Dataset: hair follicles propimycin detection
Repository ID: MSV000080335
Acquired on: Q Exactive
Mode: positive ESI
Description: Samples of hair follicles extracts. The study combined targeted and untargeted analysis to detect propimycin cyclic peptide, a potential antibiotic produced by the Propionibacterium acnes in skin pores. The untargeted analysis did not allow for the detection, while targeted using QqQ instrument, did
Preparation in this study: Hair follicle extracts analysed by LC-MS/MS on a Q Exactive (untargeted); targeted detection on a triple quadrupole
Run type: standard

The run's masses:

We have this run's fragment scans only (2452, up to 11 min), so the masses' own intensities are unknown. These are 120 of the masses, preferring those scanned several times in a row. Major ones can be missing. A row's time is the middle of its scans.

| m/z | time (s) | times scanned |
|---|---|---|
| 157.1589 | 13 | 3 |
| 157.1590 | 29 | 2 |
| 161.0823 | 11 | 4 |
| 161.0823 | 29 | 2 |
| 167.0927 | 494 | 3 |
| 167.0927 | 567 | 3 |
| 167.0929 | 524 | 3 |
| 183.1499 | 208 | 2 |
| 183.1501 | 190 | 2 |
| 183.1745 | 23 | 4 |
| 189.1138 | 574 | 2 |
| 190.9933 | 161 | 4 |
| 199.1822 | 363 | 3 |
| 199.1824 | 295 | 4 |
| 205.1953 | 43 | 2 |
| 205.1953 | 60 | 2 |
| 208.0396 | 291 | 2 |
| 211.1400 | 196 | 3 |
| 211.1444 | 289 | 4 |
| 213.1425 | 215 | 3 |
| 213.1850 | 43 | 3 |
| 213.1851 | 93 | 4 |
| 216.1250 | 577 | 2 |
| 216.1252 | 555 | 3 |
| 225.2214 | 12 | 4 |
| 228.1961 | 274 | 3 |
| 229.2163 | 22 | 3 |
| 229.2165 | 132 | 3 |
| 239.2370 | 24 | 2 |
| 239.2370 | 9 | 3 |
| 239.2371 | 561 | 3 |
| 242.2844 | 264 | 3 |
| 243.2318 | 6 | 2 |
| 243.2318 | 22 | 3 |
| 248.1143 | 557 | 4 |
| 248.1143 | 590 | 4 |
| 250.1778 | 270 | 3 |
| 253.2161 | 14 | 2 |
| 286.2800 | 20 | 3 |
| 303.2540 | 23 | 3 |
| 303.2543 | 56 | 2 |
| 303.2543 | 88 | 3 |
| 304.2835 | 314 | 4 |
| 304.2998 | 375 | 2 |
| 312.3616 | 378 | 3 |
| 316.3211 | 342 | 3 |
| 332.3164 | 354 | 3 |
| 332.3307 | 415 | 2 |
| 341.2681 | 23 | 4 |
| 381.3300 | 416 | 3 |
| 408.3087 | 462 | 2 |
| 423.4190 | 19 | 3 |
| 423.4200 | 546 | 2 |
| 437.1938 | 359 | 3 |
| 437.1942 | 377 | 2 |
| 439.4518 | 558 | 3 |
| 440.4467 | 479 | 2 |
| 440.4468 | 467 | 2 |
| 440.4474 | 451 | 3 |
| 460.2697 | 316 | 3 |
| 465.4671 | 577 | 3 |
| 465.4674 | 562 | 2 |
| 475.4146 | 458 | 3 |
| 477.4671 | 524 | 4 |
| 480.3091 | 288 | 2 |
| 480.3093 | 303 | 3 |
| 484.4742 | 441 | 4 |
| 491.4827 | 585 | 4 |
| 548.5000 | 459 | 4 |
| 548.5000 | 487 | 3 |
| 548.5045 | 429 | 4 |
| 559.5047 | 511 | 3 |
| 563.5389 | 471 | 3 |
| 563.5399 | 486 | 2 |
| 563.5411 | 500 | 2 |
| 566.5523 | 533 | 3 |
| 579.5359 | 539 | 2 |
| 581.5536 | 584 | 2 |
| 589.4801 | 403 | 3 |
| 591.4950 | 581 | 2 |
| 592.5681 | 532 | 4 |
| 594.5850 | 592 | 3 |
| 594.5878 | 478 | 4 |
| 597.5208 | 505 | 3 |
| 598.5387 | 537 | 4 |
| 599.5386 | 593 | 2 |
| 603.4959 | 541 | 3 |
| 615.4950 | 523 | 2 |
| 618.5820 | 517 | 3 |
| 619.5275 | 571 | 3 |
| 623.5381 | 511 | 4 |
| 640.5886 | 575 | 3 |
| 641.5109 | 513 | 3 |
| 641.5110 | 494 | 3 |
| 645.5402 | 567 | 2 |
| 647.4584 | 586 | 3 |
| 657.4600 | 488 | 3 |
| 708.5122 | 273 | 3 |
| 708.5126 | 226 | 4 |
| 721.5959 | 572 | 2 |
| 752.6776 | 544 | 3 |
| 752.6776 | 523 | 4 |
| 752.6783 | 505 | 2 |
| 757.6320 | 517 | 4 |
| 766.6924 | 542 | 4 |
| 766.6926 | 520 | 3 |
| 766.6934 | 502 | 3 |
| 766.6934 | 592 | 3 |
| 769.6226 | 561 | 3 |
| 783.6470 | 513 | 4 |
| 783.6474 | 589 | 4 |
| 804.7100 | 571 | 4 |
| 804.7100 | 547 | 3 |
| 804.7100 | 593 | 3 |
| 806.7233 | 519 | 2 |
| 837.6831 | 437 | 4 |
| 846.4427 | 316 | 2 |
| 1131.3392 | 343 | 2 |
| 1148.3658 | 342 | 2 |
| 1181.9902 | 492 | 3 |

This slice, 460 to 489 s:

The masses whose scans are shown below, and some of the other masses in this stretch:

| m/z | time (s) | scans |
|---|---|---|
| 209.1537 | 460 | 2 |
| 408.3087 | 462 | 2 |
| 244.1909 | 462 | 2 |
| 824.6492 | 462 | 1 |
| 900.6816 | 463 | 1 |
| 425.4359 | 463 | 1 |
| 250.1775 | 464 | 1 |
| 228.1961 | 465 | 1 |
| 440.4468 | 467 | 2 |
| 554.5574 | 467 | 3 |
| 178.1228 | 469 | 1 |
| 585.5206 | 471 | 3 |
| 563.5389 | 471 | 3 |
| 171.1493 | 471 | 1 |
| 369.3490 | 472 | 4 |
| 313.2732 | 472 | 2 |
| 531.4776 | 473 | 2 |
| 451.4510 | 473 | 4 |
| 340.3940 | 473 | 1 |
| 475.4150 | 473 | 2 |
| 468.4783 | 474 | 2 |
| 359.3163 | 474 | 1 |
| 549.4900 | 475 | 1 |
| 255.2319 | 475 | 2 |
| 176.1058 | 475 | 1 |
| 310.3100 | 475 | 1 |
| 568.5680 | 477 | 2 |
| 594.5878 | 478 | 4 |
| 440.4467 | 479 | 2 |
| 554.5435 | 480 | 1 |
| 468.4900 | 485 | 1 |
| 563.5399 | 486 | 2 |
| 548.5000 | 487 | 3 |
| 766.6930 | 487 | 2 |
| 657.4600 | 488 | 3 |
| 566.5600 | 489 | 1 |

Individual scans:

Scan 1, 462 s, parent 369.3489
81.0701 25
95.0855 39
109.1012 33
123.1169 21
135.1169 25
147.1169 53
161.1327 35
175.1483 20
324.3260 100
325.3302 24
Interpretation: Best ion formula, uncertain: C27H45+.
Peak formulas, by exact mass: 175.1483 C13H19+; 161.1327 C12H17+; 147.1169 C11H15+; 109.1012 C8H13+; 95.0855 C7H11+; 81.0701 C6H9+

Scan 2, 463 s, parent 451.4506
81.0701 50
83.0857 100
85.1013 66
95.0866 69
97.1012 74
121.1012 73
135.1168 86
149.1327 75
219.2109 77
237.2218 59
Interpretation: Best ion formula, uncertain: C30H59O2+.
Peak formulas, by exact mass: 237.2218 C16H29O+; 219.2109 C16H27+; 97.1012 C7H13+; 95.0866 C7H11+; 85.1013 C6H13+; 83.0857 C6H11+; 81.0701 C6H9+

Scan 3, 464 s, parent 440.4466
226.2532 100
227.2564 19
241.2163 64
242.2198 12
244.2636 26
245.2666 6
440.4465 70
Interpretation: C28H58NO2+; most likely C28H57NO2 as [M+H]+. No structure assigned. Likely class: Fatty Acyls.
Peak formulas, by exact mass: 440.4465 C28H58NO2+ (precursor); 244.2636 C15H34NO+; 241.2163 C15H29O2+; 226.2532 C15H32N+

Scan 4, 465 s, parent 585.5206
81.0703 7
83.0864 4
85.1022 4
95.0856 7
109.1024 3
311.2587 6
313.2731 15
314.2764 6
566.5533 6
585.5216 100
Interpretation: Fragments with one fitting formula: 95.0856 C7H11+, 81.0703 C6H9+. Candidate ion formulas, none certain: C34H69N2O5+, score 0.27. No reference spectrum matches.

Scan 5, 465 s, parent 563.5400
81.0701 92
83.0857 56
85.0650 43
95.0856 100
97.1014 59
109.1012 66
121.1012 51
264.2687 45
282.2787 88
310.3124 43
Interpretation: Best ion formula, uncertain: C37H71O3+.
Structure candidates for C37H70O3 [M+H]+, most likely first: 12% CCCCCCC=CCCCCCCCC(=O)OCCCCCCCC=CCCCCCCCCCCCCO (in silico); 4% 19-hydroxynonadecyl (9Z,12Z)-octadeca-9,12-dienoate, CCCCCC=CCC=CCCCCCCCC(=O)OCCCCCCCCCCCCCCCCCCCO; 84% something else
Peak formulas, by exact mass: 109.1012 C8H13+; 97.1014 C7H13+; 95.0856 C7H11+; 85.0650 C5H9O+; 83.0857 C6H11+; 81.0701 C6H9+

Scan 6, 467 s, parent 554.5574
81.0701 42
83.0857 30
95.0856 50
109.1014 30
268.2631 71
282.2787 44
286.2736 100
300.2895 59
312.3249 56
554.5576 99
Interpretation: Fragments with one fitting formula: 109.1014 C8H13+, 95.0856 C7H11+, 83.0857 C6H11+, 81.0701 C6H9+. No formula scored well. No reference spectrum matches.

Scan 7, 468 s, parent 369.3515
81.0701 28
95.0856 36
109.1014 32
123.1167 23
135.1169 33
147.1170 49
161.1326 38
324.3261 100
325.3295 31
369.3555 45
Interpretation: The ion is C27H45+. Likely class: Steroids and steroid derivatives.
Structure candidates, most likely first: 29% Cholesterol, CC(C)CCCC(C)C1CCC2C3CC=C4CC(O)CCC4(C)C3CCC12C as [M+H-H2O]+; 10% 5-beta-cholestan-3-beta,6-beta-diol, CC(C)CCCC(C)C1CCC2C3CC(O)C4CC(O)CCC4(C)C3CCC12C as [M+H-2H2O]+; 5% CC(C)CCCC(C)C1CCC2C3CCC4CC(O)CC(O)C4(C)C3CCC12C as [M+H-2H2O]+; 4% 5beta-cholestane-3alpha,7alpha-diol, CC(C)CCCC(C)C1CCC2C3C(O)CC4CC(O)CCC4(C)C3CCC12C as [M+H-2H2O]+; 3% 5alpha-Hydroxycholesterol, CC(C)CCCC(C)C1CCC2C3CCC4(O)CC(O)CCC4(C)C3CCC12C as [M+H-2H2O]+; 49% something else
Peak formulas, by exact mass: 369.3555 C27H45+ (precursor); 161.1326 C12H17+; 147.1170 C11H15+; 109.1014 C8H13+; 95.0856 C7H11+; 81.0701 C6H9+

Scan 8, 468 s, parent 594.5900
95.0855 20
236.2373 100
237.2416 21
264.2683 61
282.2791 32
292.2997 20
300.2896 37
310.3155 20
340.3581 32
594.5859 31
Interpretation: Fragments with one fitting formula: 95.0855 C7H11+. No formula scored well. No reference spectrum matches.

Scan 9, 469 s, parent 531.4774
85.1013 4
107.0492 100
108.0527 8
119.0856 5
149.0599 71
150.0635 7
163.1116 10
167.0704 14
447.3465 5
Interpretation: Likely Irganox 1076, CCCCCCCCCCCCCCCCCCOC(=O)CCc1cc(C(C)(C)C)c(O)c(C(C)(C)C)c1 or a close isomer (C35H62O3, [M+H]+).
Peak formulas, by exact mass: 167.0704 C9H11O3+; 163.1116 C11H15O+; 149.0599 C9H9O2+; 119.0856 C9H11+; 107.0492 C7H7O+; 85.1013 C6H13+

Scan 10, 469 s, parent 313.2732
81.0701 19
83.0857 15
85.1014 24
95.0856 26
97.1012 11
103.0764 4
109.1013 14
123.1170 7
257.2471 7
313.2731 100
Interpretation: The ion is C19H37O3+.
Peak formulas, by exact mass: 313.2731 C19H37O3+ (precursor); 257.2471 C16H33O2+; 109.1013 C8H13+; 103.0764 C5H11O2+; 97.1012 C7H13+; 95.0856 C7H11+; 85.1014 C6H13+; 83.0857 C6H11+; 81.0701 C6H9+

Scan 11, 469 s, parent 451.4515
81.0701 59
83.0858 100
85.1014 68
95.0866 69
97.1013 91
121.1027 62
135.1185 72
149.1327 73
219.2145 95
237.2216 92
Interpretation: Fragments with one fitting formula: 97.1013 C7H13+, 85.1014 C6H13+, 83.0858 C6H11+, 81.0701 C6H9+. No formula scored well. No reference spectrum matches.

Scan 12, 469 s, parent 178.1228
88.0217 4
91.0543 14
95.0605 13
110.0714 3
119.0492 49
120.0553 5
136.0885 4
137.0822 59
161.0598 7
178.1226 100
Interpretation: The ion is C11H16NO+. This scan alone may not settle the call.

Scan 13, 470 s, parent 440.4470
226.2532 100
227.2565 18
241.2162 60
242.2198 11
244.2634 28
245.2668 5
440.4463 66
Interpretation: C28H58NO2+; most likely C28H57NO2 as [M+H]+. No structure assigned.
Peak formulas, by exact mass: 440.4463 C28H58NO2+ (precursor); 244.2634 C15H34NO+; 241.2162 C15H29O2+; 226.2532 C15H32N+

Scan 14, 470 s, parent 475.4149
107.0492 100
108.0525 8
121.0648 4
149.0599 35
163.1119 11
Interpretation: Likely octadecyl 3-(3-tert-butyl-4-hydroxyphenyl)propanoate, CCCCCCCCCCCCCCCCCCOC(=O)CCc1ccc(O)c(C(C)(C)C)c1 or a close isomer (C31H54O3, [M+H]+).
Peak formulas, by exact mass: 163.1119 C11H15O+; 149.0599 C9H9O2+; 121.0648 C8H9O+; 107.0492 C7H7O+

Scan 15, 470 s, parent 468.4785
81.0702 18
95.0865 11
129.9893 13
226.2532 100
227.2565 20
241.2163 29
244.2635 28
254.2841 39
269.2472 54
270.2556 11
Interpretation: Candidate ion formulas, none certain: C30H62NO2+, score 0.68. Top candidate: [M+H]+ of C30H61NO2. Under C30H62NO2+: fragment formulas: 269.2472 C17H33O2+, 254.2841 C17H36N+, 244.2635 C15H34NO+, 241.2163 C15H29O2+, 226.2532 C15H32N+, 95.0865 C7H11+, 81.0702 C6H9+. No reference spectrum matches.

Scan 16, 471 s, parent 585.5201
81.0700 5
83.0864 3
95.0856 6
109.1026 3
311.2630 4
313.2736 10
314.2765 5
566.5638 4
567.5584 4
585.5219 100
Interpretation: Best ion formula, uncertain: C34H69N2O5+. This ion alone may not settle the call.

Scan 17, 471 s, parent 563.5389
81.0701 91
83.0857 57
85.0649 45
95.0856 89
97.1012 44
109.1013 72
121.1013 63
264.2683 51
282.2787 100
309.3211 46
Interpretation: Best ion formula, uncertain: C37H71O3+.
Structure candidates for C37H70O3 [M+H]+, most likely first: 12% CCCCCCC=CCCCCCCCC(=O)OCCCCCCCC=CCCCCCCCCCCCCO (in silico); 4% 19-hydroxynonadecyl (9Z,12Z)-octadeca-9,12-dienoate, CCCCCC=CCC=CCCCCCCCC(=O)OCCCCCCCCCCCCCCCCCCCO; 84% something else
Peak formulas, by exact mass: 109.1013 C8H13+; 97.1012 C7H13+; 95.0856 C7H11+; 85.0649 C5H9O+; 83.0857 C6H11+; 81.0701 C6H9+

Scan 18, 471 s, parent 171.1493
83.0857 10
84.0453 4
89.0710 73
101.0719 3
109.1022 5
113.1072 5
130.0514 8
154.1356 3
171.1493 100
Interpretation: C9H19N2O+; most likely C9H18N2O as [M+H]+. No structure assigned.
Peak formulas, by exact mass: 171.1493 C9H19N2O+ (precursor); 113.1072 C6H13N2+; 109.1022 C8H13+; 101.0719 C4H9N2O+; 89.0710 C3H9N2O+; 84.0453 C4H6NO+; 83.0857 C6H11+

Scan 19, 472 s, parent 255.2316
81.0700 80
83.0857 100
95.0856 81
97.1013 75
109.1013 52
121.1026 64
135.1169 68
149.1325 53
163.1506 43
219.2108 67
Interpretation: The ion is C16H31O2+. Likely class: Fatty Acyls.
Peak formulas, by exact mass: 219.2108 C16H27+; 109.1013 C8H13+; 97.1013 C7H13+; 95.0856 C7H11+; 83.0857 C6H11+; 81.0700 C6H9+

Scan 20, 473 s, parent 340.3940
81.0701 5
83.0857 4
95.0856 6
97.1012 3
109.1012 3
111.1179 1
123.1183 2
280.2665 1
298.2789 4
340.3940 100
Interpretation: Best ion formula, uncertain: C23H50N+.

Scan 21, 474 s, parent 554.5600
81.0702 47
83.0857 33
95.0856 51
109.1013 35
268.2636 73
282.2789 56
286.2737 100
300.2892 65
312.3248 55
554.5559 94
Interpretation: Fragments with one fitting formula: 109.1013 C8H13+, 95.0856 C7H11+, 83.0857 C6H11+, 81.0702 C6H9+. No formula scored well. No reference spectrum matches.

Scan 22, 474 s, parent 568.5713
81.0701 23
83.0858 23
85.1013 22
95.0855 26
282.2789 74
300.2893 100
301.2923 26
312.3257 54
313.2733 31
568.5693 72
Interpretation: Fragments with one fitting formula: 95.0855 C7H11+, 85.1013 C6H13+, 83.0858 C6H11+, 81.0701 C6H9+. No formula scored well. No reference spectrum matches.

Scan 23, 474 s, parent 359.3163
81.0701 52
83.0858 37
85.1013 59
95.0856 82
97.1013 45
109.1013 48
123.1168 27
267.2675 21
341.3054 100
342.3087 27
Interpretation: Level 3: C21H42O4 | [M+H]+ | MG 18:0 or isomer.
Peak formulas, by exact mass: 341.3054 C21H41O3+; 267.2675 C18H35O+; 109.1013 C8H13+; 97.1013 C7H13+; 95.0856 C7H11+; 85.1013 C6H13+; 83.0858 C6H11+; 81.0701 C6H9+

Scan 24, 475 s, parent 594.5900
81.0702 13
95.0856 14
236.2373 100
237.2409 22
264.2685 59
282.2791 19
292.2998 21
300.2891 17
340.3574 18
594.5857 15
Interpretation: Fragments with one fitting formula: 95.0856 C7H11+, 81.0702 C6H9+. No formula scored well. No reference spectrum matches.

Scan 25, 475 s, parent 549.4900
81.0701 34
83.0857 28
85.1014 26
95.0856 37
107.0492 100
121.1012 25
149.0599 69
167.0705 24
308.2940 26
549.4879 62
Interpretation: Best ion formula, uncertain: C35H65O4+. The call may need more than this one scan.
Peak formulas, by exact mass: 549.4879 C35H65O4+ (precursor); 167.0705 C9H11O3+; 149.0599 C9H9O2+; 107.0492 C7H7O+; 95.0856 C7H11+; 85.1014 C6H13+; 83.0857 C6H11+; 81.0701 C6H9+

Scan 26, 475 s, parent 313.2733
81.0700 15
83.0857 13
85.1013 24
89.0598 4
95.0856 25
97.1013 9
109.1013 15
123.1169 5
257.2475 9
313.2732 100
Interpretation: The ion is C19H37O3+. Likely class: Glycerolipids.
Peak formulas, by exact mass: 313.2732 C19H37O3+ (precursor); 257.2475 C16H33O2+; 109.1013 C8H13+; 97.1013 C7H13+; 95.0856 C7H11+; 85.1013 C6H13+; 83.0857 C6H11+; 81.0700 C6H9+

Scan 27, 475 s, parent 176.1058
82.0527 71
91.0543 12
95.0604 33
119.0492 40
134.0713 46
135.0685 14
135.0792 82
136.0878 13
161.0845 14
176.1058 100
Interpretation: Fragments with one fitting formula: 134.0713 C7H8N3+, 91.0543 C7H7+. Commonly read as 91.0543 (benzyl or tropylium), though other structures fit. No formula scored well. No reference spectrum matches.

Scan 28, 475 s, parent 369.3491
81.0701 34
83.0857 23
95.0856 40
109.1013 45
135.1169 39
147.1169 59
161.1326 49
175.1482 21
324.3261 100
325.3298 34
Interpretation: Fragments with one fitting formula: 161.1326 C12H17+, 147.1169 C11H15+, 109.1013 C8H13+, 95.0856 C7H11+, 83.0857 C6H11+, 81.0701 C6H9+. Candidate ion formulas, none certain: C22H45N2O2+, score 0.13. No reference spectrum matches.

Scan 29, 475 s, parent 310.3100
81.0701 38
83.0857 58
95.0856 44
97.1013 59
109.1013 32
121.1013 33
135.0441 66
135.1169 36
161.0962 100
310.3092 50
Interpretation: Best ion formula, uncertain: C20H40NO+.
Peak formulas, by exact mass: 310.3092 C20H40NO+ (precursor); 109.1013 C8H13+; 97.1013 C7H13+; 95.0856 C7H11+; 83.0857 C6H11+; 81.0701 C6H9+

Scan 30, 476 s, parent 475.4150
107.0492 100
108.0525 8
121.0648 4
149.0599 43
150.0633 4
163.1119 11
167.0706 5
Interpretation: Likely octadecyl 3-(3-tert-butyl-4-hydroxyphenyl)propanoate, CCCCCCCCCCCCCCCCCCOC(=O)CCc1ccc(O)c(C(C)(C)C)c1 or a close isomer (C31H54O3, [M+H]+).
Peak formulas, by exact mass: 167.0706 C9H11O3+; 163.1119 C11H15O+; 149.0599 C9H9O2+; 121.0648 C8H9O+; 107.0492 C7H7O+

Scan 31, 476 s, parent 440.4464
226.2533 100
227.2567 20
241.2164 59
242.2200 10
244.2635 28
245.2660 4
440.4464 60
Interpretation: C28H58NO2+; most likely C28H57NO2 as [M+H]+. No structure assigned.
Peak formulas, by exact mass: 440.4464 C28H58NO2+ (precursor); 244.2635 C15H34NO+; 241.2164 C15H29O2+; 226.2533 C15H32N+

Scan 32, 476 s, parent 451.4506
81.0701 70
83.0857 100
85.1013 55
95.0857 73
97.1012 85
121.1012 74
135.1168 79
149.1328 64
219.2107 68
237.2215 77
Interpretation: Best ion formula, uncertain: C30H59O2+.
Peak formulas, by exact mass: 237.2215 C16H29O+; 219.2107 C16H27+; 97.1012 C7H13+; 95.0857 C7H11+; 85.1013 C6H13+; 83.0857 C6H11+; 81.0701 C6H9+

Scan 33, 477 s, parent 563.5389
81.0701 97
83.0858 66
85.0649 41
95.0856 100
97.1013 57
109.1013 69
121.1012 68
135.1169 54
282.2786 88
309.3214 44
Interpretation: Best ion formula, uncertain: C37H71O3+.
Structure candidates for C37H70O3 [M+H]+, most likely first: 12% CCCCCCC=CCCCCCCCC(=O)OCCCCCCCC=CCCCCCCCCCCCCO (in silico); 4% 19-hydroxynonadecyl (9Z,12Z)-octadeca-9,12-dienoate, CCCCCC=CCC=CCCCCCCCC(=O)OCCCCCCCCCCCCCCCCCCCO; 84% something else
Peak formulas, by exact mass: 109.1013 C8H13+; 97.1013 C7H13+; 95.0856 C7H11+; 85.0649 C5H9O+; 83.0858 C6H11+; 81.0701 C6H9+

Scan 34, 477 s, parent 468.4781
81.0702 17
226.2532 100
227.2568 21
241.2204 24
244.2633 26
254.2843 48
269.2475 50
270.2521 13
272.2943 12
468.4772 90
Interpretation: Candidate ion formulas, none certain: C30H62NO2+, score 0.72. Top candidate: [M+H]+ of C30H61NO2. Under C30H62NO2+: assigned ions: 272.2943 C17H38NO+, 269.2475 C17H33O2+, 254.2843 C17H36N+, 244.2633 C15H34NO+, 226.2532 C15H32N+, 81.0702 C6H9+. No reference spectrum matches.

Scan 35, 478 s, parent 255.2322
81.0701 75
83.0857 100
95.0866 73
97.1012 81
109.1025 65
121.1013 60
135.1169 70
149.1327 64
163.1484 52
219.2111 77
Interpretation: The ion is C16H31O2+. Likely class: Fatty Acyls.
Peak formulas, by exact mass: 219.2111 C16H27+; 97.1012 C7H13+; 95.0866 C7H11+; 83.0857 C6H11+; 81.0701 C6H9+

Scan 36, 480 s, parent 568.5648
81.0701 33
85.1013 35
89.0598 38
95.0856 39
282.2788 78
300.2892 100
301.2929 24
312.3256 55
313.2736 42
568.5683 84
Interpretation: Fragments with one fitting formula: 95.0856 C7H11+, 89.0598 C4H9O2+, 85.1013 C6H13+, 81.0701 C6H9+. Commonly read as 89.0598 (polyethylene glycol unit), though other structures fit. No formula scored well. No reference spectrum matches.

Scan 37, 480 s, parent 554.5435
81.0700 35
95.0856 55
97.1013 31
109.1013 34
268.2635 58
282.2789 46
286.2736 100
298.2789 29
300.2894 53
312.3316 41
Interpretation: Fragments with one fitting formula: 109.1013 C8H13+, 97.1013 C7H13+, 95.0856 C7H11+, 81.0700 C6H9+. No formula scored well. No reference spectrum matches.

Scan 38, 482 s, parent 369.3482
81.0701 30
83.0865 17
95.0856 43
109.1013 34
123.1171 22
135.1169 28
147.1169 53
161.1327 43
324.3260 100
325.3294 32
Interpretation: Precursor loses CH3NO to 324.3260. Fragments with one fitting formula: 161.1327 C12H17+, 147.1169 C11H15+, 109.1013 C8H13+, 95.0856 C7H11+, 81.0701 C6H9+. Candidate ion formulas, none certain: C22H45N2O2+, score 0.25. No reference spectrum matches.

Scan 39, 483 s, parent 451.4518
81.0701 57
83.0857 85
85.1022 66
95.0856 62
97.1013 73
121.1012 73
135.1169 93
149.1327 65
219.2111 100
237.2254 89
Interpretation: Best ion formula, uncertain: C30H59O2+.
Structure candidates for C30H58O2 [M+H]+, most likely first: 10% CCCCCCCCC=CCCCCCC(=O)OCCCCCCCCCCCCCC (in silico); 3% 11-methyltridecyl (Z)-hexadec-9-enoate, CCCCCCC=CCCCCCCCC(=O)OCCCCCCCCCCC(C)CC; 87% something else
Peak formulas, by exact mass: 219.2111 C16H27+; 97.1013 C7H13+; 95.0856 C7H11+; 85.1022 C6H13+; 83.0857 C6H11+; 81.0701 C6H9+

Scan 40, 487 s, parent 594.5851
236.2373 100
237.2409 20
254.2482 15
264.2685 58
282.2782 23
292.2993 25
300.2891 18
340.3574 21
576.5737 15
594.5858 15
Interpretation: Lipid: Cer 38:1;O2 (C38H75NO3, [M+H]+).
Peak formulas, by exact mass: 594.5858 C38H76NO3+ (precursor); 576.5737 C38H74NO2+; 340.3574 C22H46NO+; 300.2891 C18H38NO2+; 292.2993 C20H38N+; 282.2782 C18H36NO+; 264.2685 C18H34N+; 254.2482 C16H32NO+; 236.2373 C16H30N+

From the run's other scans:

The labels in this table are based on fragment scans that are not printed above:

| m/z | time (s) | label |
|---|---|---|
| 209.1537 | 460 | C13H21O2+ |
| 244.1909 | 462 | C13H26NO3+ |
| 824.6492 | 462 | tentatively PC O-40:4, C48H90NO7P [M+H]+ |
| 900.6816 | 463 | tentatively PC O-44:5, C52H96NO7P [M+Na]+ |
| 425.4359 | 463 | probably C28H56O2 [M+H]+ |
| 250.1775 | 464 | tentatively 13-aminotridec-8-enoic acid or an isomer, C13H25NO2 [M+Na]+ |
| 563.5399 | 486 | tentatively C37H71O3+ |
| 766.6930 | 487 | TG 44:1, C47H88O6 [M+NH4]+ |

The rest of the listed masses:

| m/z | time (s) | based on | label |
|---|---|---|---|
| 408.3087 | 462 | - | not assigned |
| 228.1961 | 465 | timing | probably [M+H]+ of the molecule that gives 250.1775 (tentatively 13-aminotridec-8-enoic acid or an isomer) |
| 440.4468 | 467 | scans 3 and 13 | probably C28H57NO2 [M+H]+ |
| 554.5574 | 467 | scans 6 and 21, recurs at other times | not assigned (perhaps background, or a peak's tail) |
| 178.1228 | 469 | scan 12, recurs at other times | probably C11H16NO+ (perhaps background, or a peak's tail) |
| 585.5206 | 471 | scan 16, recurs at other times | tentatively C34H69N2O5+ (perhaps background, or a peak's tail) |
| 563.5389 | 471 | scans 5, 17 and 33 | tentatively C37H71O3+ |
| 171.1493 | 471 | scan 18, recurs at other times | probably C9H18N2O [M+H]+ (perhaps background, or a peak's tail) |
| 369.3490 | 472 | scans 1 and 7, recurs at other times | tentatively C27H45+ (perhaps background, or a peak's tail) |
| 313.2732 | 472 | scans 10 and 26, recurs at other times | C19H37O3+ (perhaps background, or a peak's tail) |
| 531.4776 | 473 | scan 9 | likely Irganox 1076 or an isomer, C35H62O3 [M+H]+, usually a lab contaminant |
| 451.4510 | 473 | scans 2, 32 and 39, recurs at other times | tentatively C30H59O2+ (perhaps background, or a peak's tail) |
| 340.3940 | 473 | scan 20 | tentatively C23H50N+ |
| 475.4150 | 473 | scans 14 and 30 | likely octadecyl 3-(3-tert-butyl-4-hydroxyphenyl)propanoate or an isomer, C31H54O3 [M+H]+, usually a lab contaminant |
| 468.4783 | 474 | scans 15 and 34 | not assigned |
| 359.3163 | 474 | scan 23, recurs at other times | tentatively MG 18:0 or an isomer, C21H42O4 [M+H]+ (perhaps background, or a peak's tail) |
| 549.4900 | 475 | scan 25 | tentatively C35H65O4+ |
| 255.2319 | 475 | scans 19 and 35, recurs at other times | C16H31O2+ (perhaps background, or a peak's tail) |
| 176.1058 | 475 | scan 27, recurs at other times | not assigned (perhaps background, or a peak's tail) |
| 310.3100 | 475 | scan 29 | tentatively C20H40NO+ |
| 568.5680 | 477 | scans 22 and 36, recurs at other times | not assigned (perhaps background, or a peak's tail) |
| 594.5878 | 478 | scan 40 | Cer 38:1;O2, C38H75NO3 [M+H]+ |
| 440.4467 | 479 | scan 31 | probably C28H57NO2 [M+H]+ |
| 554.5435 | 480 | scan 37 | not assigned |
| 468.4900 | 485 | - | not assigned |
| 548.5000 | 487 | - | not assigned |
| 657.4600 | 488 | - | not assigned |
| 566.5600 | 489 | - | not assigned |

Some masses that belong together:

- At 464 s, 2 masses probably come from one molecule, tentatively 13-aminotridec-8-enoic acid or an isomer (C13H25NO2): 250.1775 [M+Na]+ and 228.1961 [M+H]+.